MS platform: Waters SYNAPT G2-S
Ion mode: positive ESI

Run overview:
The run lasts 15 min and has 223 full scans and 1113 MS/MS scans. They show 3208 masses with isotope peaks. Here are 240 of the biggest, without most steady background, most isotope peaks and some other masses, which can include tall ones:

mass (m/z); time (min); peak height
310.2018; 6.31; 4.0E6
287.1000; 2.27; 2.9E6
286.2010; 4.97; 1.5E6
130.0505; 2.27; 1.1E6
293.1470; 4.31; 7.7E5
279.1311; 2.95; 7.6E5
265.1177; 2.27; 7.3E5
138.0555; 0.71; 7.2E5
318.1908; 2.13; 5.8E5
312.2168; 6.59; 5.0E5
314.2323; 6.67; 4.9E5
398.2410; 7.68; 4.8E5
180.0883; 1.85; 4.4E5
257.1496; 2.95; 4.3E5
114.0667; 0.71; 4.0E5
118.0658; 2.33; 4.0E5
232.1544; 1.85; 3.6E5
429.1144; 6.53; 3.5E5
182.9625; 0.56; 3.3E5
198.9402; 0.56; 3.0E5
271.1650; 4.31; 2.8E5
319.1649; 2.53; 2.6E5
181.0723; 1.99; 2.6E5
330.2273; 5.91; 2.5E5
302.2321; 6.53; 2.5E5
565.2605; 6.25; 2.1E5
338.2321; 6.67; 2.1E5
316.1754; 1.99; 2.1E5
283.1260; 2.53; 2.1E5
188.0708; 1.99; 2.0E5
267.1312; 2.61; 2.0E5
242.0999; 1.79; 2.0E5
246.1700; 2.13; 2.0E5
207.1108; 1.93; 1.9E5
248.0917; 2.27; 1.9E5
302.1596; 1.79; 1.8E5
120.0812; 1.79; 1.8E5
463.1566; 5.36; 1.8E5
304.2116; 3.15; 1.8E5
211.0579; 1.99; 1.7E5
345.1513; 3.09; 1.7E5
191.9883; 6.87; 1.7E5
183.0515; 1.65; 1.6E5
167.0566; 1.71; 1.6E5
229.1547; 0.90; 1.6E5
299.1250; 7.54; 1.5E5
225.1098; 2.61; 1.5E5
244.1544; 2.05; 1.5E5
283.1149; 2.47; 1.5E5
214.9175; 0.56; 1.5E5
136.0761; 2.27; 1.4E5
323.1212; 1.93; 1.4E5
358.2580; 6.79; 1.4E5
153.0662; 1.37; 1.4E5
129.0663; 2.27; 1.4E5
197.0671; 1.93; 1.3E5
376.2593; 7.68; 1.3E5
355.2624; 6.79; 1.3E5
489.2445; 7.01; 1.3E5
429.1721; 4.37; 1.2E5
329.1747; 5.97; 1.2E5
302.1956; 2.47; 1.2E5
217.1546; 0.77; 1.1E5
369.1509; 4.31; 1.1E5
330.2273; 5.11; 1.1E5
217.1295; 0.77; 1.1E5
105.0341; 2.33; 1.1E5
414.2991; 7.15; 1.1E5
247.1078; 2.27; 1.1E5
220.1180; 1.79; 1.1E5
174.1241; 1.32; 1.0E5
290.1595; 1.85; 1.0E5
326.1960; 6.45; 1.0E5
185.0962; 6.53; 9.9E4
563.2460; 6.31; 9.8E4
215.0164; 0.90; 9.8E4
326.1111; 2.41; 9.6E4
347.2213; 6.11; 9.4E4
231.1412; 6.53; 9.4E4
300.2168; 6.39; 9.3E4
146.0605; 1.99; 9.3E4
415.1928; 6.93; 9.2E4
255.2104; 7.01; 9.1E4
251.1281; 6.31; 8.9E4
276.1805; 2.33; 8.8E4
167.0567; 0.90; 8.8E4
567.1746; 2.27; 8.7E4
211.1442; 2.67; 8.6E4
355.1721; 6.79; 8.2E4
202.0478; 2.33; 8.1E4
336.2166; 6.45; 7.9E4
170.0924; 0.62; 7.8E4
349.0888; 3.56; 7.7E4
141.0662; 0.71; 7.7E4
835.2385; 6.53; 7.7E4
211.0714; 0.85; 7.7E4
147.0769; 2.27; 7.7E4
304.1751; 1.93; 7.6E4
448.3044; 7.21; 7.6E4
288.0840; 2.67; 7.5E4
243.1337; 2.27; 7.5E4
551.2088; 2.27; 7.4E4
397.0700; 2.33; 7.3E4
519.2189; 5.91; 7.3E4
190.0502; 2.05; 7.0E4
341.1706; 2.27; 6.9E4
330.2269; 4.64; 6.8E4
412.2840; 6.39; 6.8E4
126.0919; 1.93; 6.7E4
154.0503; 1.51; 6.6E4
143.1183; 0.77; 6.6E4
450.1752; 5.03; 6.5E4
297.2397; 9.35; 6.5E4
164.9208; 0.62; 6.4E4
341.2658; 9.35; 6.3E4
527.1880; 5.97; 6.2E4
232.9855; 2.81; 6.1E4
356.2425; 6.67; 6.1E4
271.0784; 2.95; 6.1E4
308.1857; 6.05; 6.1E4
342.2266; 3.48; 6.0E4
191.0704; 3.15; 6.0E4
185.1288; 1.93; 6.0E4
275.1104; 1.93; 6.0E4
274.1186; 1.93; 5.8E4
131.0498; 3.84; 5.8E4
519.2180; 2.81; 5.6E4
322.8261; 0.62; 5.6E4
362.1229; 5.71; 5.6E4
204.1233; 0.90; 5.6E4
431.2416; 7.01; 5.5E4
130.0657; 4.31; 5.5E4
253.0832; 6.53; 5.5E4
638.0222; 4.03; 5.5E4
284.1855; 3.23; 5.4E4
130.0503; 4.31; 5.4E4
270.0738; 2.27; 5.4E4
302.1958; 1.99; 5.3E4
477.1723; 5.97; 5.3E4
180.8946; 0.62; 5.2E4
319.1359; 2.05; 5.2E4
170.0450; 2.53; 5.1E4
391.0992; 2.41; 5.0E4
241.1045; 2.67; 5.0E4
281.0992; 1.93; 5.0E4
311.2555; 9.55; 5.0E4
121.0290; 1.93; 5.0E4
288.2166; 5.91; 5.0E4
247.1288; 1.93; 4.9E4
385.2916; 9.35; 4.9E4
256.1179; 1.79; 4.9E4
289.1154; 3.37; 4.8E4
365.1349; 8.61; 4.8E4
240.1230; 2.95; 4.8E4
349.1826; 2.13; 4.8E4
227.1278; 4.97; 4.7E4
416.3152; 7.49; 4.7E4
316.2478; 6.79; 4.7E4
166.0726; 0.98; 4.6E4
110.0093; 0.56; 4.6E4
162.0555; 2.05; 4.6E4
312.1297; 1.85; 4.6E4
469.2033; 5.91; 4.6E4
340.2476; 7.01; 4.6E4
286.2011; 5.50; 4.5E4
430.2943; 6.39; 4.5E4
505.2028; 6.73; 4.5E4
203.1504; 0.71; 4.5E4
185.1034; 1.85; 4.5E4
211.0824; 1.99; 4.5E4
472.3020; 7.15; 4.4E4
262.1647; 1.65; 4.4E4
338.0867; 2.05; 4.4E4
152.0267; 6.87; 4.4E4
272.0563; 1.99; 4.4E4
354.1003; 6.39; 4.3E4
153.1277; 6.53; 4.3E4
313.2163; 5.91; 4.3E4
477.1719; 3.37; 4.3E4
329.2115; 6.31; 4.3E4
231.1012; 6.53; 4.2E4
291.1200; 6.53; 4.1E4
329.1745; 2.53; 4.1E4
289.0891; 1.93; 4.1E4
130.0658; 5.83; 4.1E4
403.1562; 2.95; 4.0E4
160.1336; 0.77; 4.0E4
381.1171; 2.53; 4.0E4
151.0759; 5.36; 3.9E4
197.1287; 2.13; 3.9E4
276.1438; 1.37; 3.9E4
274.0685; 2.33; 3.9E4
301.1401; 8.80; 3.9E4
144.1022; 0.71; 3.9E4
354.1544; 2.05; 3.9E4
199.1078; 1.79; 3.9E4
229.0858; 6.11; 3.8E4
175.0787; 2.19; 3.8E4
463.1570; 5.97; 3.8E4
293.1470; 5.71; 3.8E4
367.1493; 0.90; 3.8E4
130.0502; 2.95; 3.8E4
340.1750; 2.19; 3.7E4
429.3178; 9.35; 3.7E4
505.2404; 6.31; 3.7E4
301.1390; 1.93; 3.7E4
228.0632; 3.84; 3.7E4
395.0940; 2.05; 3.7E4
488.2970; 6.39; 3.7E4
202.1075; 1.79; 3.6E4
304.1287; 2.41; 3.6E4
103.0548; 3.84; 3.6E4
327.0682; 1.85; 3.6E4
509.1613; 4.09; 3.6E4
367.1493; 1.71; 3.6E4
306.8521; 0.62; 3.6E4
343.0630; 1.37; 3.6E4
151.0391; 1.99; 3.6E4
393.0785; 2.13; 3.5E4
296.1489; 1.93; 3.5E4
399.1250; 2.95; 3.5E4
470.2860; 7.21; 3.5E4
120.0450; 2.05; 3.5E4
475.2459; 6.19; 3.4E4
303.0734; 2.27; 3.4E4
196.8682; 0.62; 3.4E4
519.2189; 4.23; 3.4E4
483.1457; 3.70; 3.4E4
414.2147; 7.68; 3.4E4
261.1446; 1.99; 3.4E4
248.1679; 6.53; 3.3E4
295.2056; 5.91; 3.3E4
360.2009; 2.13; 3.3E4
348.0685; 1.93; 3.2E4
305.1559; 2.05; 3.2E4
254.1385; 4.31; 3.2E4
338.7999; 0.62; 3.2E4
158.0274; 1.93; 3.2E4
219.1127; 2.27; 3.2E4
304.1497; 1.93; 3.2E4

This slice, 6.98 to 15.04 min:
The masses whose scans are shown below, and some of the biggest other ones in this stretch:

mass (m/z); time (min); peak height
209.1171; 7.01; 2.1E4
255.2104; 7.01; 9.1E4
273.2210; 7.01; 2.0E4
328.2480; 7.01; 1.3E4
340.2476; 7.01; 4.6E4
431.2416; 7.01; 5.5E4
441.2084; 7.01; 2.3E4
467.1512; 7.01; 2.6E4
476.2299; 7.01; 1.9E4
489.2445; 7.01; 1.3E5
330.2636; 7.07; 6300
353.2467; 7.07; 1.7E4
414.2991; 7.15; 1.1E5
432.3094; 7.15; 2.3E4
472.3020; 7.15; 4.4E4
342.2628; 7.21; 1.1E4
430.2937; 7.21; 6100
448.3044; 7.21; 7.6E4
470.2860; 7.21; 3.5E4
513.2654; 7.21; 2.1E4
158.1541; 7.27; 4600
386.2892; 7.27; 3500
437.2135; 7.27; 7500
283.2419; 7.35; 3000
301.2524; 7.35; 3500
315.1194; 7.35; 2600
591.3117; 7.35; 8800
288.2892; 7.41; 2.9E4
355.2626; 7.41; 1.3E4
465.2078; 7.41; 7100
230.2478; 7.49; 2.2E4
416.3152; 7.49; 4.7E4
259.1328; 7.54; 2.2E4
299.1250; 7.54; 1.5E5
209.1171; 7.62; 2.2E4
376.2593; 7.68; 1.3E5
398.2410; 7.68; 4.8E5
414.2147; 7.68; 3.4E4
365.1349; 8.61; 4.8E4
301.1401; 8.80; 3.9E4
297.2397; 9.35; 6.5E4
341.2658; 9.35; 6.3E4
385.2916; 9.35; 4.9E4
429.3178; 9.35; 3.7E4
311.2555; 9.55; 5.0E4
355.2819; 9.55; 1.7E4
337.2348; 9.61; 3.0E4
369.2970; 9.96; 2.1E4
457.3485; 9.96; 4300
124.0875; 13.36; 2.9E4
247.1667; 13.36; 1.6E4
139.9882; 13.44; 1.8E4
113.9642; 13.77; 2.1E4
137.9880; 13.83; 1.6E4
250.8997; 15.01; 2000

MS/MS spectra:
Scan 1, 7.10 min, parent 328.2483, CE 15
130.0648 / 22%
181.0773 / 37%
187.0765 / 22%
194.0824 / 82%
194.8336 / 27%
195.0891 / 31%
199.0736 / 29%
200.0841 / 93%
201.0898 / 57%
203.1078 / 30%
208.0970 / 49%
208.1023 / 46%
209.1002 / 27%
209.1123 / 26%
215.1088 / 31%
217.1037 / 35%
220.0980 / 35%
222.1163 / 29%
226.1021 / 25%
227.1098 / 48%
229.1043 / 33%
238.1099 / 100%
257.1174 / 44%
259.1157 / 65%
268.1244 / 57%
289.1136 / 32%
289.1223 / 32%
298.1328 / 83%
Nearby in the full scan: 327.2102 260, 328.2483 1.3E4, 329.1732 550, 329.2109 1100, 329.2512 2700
Ion formula probably C18H34NO4+. This scan alone may not settle the call. Much of the strong signal is not assigned to this ion.

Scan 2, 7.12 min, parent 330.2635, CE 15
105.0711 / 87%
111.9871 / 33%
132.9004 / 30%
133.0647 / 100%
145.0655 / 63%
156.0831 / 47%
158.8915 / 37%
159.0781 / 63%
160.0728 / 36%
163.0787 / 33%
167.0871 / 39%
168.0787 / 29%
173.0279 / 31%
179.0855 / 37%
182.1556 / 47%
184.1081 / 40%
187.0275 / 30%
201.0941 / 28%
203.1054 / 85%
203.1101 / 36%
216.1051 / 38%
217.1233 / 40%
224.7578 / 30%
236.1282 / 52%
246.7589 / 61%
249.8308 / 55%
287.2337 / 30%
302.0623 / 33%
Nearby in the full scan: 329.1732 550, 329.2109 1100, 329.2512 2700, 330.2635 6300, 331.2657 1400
Ion formula probably C18H36NO4+. This scan alone may not settle the call. Much of the strong signal is not assigned to this ion.

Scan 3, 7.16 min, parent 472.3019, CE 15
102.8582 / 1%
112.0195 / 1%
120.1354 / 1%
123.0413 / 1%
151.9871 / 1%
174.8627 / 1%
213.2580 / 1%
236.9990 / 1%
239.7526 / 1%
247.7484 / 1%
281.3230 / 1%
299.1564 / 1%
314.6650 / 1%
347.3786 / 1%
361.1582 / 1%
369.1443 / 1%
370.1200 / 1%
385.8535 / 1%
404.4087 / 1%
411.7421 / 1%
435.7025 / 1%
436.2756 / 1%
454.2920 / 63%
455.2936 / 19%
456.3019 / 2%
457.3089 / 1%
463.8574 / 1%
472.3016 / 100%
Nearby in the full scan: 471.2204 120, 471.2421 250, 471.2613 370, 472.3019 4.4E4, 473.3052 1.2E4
Ion formula probably C26H43NNaO5+. Confidence 0.56.
Peak assignments:
m/z 454.2920 C26H41NNaO4+
m/z 472.3016 C26H43NNaO5+ precursor

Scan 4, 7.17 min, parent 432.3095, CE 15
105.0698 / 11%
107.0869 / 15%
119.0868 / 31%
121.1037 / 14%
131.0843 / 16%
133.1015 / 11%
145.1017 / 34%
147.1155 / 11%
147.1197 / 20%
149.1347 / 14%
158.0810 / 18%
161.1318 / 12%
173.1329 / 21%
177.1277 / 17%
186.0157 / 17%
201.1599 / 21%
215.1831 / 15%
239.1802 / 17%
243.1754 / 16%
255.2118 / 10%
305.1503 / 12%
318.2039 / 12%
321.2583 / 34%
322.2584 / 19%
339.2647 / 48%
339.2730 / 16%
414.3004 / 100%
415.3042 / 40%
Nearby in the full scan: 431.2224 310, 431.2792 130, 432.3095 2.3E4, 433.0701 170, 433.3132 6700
Composition C26H42NO4+; not identified further. Confidence 0.99.
Peak assignments:
m/z 105.0698 C8H9+
m/z 107.0869 C8H11+
m/z 119.0868 C9H11+
m/z 131.0843 C10H11+
m/z 133.1015 C10H13+
m/z 145.1017 C11H13+
m/z 158.0810 C7H12NO3+
m/z 161.1318 C12H17+
m/z 173.1329 C13H17+
m/z 177.1277 C12H17O+
m/z 239.1802 C18H23+
m/z 243.1754 C17H23O+
m/z 255.2118 C19H27+
m/z 318.2039 C19H28NO3+
m/z 321.2583 C24H33+
m/z 414.3004 C26H40NO3+

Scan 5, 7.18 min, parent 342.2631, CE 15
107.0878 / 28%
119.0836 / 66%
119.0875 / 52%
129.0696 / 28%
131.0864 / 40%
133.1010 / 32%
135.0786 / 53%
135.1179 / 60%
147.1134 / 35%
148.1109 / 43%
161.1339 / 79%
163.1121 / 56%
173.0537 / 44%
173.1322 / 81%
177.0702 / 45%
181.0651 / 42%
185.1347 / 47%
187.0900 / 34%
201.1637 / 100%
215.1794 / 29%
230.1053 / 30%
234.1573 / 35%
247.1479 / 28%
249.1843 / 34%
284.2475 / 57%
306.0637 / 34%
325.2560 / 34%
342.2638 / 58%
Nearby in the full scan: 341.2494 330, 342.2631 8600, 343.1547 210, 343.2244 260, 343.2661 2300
Ion formula probably C19H36NO4+. This scan alone may not settle the call. Much of the strong signal is not assigned to this ion.

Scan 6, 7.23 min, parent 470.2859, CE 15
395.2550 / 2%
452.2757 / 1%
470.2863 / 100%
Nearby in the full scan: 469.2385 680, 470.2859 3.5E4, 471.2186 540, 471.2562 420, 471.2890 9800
Ion formula probably C26H41NNaO5+. Confidence 0.83. Class: Steroids and steroid derivatives.
Peak assignments:
m/z 395.2550 C24H36NaO3+
m/z 452.2757 C26H39NNaO4+
m/z 470.2863 C26H41NNaO5+ precursor

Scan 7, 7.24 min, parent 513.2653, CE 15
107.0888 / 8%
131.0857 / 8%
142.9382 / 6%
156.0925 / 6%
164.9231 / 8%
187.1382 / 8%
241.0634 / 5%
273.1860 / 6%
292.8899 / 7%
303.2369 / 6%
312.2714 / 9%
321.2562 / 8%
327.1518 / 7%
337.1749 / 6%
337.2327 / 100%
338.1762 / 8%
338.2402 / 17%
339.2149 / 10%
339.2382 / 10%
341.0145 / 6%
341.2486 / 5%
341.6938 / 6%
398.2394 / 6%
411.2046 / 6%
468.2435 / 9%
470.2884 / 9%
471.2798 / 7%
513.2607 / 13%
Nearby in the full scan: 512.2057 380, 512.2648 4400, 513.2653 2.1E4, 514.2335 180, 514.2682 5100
C24H42NaO10+; most likely C24H42O10 as [M+Na]+. No structure assigned. This scan alone may not settle the call. Confidence 0.74.
Peak assignments:
m/z 131.0857 C10H11+
m/z 273.1860 C18H25O2+
m/z 337.2327 C18H34NaO4+
m/z 339.2382 C16H35O7+
m/z 341.2486 C23H33O2+
m/z 411.2046 C21H31O8+
Ranked candidates for C24H42O10 [M+Na]+:
0.06 10-Hydroxy-octadec-12Z-enoate-9-glucuronide, CCCCCC=CCC(O)C(CCCCCCCC(=O)O)OC1OC(C(=O)O)C(O)C(O)C1O
0.05 9-Hydroxy-10-O-glucuronoside-12Z-octadecenoate, CCCCCC=CCC(OC1OC(C(=O)O)C(O)C(O)C1O)C(O)CCCCCCCC(=O)O
0.04 12-Hydroxy-13-O-glucuronoside-octadec-9Z-enoate, CCCCCC(O)C(CC=CCCCCCCCC(=O)O)OC1OC(C(=O)O)C(O)C(O)C1O
0.04 12-O-Glucuronoside-13-hydroxyoctadec-9Z-enoate, CCCCCC(OC1OC(C(=O)O)C(O)C(O)C1O)C(O)CC=CCCCCCCCC(=O)O
0.81 not listed

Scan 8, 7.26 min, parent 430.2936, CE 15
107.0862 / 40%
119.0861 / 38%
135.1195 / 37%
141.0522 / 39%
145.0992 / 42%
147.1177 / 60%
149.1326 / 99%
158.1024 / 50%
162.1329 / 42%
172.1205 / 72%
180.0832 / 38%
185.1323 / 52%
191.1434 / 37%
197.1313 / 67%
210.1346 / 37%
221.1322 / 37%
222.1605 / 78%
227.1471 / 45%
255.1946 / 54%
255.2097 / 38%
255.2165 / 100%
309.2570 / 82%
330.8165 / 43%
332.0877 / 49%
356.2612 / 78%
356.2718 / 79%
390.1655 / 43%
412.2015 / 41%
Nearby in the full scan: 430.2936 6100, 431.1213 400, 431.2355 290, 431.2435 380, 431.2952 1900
Ion formula probably C26H40NO4+. This scan alone may not settle the call. Much of the strong signal is not assigned to this ion.

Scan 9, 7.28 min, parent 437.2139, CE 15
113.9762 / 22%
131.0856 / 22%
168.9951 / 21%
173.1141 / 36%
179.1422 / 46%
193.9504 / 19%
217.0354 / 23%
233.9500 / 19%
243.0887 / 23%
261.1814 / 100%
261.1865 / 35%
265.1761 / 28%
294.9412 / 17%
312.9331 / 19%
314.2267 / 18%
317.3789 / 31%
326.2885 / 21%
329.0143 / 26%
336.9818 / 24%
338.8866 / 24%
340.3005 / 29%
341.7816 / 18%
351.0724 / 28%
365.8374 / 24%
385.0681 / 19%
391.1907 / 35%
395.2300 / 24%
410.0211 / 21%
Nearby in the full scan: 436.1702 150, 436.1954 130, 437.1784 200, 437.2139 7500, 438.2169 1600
Mass differences fit C6H8O6 to 261.1814. By mass alone: 131.0856 C10H11+. No formula scored well. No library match.

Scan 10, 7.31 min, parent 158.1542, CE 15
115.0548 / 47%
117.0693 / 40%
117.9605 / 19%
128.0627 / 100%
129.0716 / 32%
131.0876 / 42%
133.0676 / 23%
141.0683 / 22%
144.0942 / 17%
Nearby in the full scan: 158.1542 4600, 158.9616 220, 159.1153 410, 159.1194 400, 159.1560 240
Ion formula probably C9H20NO+. Much of the strong signal is not assigned to this ion.

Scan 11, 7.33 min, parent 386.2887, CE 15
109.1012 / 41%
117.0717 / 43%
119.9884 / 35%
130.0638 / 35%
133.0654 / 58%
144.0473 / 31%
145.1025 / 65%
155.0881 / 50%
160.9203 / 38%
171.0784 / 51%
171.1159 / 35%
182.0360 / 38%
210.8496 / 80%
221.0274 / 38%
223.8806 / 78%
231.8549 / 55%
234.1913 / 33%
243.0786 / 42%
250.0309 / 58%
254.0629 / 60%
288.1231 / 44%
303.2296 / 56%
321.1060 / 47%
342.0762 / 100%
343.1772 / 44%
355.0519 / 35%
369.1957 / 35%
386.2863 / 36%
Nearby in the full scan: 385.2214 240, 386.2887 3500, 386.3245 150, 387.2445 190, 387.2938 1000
Ion formula probably C21H40NO5+. This ion alone may not settle the call. Much of the strong signal is not assigned to this ion.

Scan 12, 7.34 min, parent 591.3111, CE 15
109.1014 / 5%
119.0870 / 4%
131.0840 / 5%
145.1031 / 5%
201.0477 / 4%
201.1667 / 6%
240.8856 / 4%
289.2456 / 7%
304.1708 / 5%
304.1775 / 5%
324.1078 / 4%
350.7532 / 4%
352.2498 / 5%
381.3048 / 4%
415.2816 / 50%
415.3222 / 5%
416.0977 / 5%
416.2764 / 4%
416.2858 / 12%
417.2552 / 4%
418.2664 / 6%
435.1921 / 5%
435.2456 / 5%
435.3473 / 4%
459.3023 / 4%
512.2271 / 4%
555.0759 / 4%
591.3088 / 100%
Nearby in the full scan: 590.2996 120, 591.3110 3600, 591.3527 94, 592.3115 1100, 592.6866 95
C30H48NaO10+; most likely C30H48O10 as [M+Na]+. No structure assigned. This scan alone may not settle the call. Confidence 0.76.
Peak assignments:
m/z 109.1014 C8H13+
m/z 119.0870 C9H11+
m/z 415.2816 C24H40NaO4+
m/z 591.3088 C30H48NaO10+ precursor

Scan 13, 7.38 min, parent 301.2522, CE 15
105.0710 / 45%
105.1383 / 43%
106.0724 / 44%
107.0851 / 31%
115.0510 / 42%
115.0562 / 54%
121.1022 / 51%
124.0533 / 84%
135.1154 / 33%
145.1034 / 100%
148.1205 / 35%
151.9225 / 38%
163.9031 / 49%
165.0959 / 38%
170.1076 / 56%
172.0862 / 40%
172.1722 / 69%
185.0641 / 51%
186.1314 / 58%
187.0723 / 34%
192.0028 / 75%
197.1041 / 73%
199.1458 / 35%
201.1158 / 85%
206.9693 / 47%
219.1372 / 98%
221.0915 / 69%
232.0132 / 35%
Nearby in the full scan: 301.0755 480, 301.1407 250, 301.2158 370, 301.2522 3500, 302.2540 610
Ion formula probably C21H33O+. This scan alone may not settle the call. Much of the strong signal is not assigned to this ion.

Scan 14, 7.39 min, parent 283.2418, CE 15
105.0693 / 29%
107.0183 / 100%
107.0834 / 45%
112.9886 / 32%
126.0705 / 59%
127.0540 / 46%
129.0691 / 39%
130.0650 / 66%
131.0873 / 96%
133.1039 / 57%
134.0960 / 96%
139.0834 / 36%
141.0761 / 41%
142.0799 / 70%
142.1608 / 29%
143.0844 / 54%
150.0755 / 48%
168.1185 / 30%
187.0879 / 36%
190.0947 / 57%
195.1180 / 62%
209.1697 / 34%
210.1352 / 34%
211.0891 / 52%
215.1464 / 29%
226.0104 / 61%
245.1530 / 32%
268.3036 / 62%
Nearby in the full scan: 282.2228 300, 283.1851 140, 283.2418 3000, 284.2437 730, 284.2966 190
Ion formula probably C21H31+. This ion alone may not settle the call. Much of the strong signal is not assigned to this ion.

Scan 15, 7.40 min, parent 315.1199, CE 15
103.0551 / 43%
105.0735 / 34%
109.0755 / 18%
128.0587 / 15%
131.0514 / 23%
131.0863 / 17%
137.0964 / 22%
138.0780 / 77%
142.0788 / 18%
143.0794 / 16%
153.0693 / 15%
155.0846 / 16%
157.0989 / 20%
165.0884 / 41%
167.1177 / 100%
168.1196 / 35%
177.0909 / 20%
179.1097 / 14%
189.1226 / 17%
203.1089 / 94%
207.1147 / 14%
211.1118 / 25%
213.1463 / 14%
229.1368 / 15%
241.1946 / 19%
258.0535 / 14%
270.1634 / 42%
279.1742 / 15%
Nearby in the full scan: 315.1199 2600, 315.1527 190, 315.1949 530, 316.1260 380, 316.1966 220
Mass differences fit C6H10O5 to 153.0693. By mass alone: 131.0863 C10H11+, 103.0551 C8H7+. No formula scored well. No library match.

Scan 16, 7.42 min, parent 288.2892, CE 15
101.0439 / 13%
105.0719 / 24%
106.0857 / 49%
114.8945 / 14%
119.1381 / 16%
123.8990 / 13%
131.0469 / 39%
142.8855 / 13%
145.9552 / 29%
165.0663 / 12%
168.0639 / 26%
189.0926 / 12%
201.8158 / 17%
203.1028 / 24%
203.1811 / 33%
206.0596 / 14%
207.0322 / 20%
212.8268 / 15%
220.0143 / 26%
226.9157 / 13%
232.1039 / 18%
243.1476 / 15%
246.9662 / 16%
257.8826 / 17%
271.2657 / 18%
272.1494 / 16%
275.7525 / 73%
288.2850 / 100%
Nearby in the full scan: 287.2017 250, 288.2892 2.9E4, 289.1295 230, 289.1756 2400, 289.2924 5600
Ion formula probably C17H38NO2+. Much of the strong signal is not assigned to this ion.

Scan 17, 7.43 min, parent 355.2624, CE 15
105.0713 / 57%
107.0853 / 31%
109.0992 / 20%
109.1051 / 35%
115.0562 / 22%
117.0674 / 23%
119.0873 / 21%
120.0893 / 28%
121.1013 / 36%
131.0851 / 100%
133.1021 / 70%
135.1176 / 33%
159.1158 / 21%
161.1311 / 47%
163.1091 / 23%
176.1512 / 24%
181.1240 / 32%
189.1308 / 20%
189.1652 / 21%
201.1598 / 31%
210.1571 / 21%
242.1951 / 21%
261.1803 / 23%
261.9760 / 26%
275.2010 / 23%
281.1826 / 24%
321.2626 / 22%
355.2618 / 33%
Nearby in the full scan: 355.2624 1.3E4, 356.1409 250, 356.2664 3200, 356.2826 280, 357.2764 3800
Ion formula probably C24H35O2+.

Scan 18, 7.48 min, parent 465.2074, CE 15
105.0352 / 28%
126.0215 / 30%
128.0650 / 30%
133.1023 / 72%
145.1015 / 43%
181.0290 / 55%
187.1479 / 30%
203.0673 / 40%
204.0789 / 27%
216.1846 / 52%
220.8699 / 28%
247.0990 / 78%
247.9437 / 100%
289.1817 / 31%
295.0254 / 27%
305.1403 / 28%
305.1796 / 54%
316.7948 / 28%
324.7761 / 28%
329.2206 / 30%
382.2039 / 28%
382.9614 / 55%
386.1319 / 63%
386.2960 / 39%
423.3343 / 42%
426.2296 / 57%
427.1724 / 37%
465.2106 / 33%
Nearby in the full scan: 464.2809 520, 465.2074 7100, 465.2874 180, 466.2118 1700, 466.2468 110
By mass alone: 145.1015 C11H13+, 133.1023 C10H13+. No formula scored well. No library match.

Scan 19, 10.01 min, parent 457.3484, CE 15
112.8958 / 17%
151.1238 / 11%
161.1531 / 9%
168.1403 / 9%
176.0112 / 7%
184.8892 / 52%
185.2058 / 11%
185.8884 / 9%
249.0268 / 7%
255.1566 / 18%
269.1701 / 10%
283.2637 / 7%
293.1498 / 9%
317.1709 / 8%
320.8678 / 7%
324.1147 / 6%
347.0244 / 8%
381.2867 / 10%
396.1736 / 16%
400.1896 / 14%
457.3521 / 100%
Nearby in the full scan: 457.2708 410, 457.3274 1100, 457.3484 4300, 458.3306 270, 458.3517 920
By mass alone: 161.1531 C9H21O2+, 151.1238 C9H15N2+. No formula scored well. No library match.

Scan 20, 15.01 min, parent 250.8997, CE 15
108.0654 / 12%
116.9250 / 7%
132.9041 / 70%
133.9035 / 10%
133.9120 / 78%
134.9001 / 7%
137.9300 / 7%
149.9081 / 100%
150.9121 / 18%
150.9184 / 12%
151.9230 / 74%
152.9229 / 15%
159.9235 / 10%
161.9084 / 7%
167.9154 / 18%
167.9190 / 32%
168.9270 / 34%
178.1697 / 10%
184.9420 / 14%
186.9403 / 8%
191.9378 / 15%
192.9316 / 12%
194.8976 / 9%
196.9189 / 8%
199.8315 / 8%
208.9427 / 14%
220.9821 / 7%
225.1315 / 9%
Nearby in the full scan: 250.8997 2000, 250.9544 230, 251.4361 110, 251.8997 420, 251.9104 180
Likely inorganic or metal-containing ion. This scan alone may not settle the call. Confidence 0.78.

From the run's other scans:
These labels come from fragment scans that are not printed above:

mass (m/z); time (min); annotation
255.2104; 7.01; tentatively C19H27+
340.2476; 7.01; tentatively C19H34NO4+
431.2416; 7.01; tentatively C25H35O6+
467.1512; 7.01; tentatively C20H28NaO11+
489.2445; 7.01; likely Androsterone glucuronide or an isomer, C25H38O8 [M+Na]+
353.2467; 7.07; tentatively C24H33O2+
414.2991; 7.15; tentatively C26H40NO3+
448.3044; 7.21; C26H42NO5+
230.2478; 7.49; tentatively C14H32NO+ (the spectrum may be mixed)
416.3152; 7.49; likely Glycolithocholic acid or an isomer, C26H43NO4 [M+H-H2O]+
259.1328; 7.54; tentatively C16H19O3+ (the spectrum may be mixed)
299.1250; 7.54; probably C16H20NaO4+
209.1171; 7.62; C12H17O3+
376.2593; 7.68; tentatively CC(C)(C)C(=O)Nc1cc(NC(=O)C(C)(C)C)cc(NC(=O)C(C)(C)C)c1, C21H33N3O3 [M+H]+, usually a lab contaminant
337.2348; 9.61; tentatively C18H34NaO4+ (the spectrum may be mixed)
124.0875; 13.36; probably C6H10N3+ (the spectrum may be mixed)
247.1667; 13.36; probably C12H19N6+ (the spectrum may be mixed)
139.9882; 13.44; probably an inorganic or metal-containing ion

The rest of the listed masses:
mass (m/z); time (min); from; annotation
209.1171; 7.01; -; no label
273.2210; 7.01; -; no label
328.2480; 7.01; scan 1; tentatively C18H34NO4+ (the spectrum may be mixed)
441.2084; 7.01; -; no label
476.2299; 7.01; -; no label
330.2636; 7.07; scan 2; tentatively C18H36NO4+ (the spectrum may be mixed)
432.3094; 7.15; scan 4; C26H42NO4+
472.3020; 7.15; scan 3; tentatively C26H43NNaO5+
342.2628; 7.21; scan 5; tentatively C19H36NO4+ (the spectrum may be mixed)
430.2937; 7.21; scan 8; tentatively C26H40NO4+ (the spectrum may be mixed)
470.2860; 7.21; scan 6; tentatively C26H41NNaO5+
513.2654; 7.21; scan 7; probably C24H42O10 [M+Na]+
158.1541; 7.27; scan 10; tentatively C9H20NO+ (the spectrum may be mixed)
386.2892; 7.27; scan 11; tentatively C21H40NO5+ (the spectrum may be mixed)
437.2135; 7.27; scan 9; no label
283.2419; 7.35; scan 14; tentatively C21H31+ (the spectrum may be mixed)
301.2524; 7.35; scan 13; tentatively C21H33O+ (the spectrum may be mixed)
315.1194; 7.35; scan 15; no label
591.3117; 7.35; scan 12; probably C30H48O10 [M+Na]+
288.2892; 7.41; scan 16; tentatively C17H38NO2+ (the spectrum may be mixed)
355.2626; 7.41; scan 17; tentatively C24H35O2+
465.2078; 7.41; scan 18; no label
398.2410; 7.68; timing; probably [M+Na]+ of the molecule that gives 376.2593 (C21H33N3O3), usually a lab contaminant
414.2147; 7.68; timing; probably [M+K]+ of the molecule that gives 376.2593 (C21H33N3O3), usually a lab contaminant
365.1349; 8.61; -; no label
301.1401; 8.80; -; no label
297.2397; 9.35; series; likely a PEG-type polymer or detergent, in a series with steps of C2H4O
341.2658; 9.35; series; likely a PEG-type polymer or detergent, in a series with steps of C2H4O
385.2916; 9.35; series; likely a PEG-type polymer or detergent, in a series with steps of C2H4O
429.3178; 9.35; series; likely a PEG-type polymer or detergent, in a series with steps of C2H4O
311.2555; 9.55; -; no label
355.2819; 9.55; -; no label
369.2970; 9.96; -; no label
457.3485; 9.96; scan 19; no label
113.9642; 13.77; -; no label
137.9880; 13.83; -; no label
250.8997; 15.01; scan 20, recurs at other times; probably an inorganic or metal-containing ion (perhaps background, or a peak's tail)

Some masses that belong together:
- At 7.68 min, 3 masses probably come from one molecule, tentatively CC(C)(C)C(=O)Nc1cc(NC(=O)C(C)(C)C)cc(NC(=O)C(C)(C)C)c1 (C21H33N3O3), usually a lab contaminant: 376.2593 [M+H]+, 398.2410 [M+Na]+ and 414.2147 [M+K]+.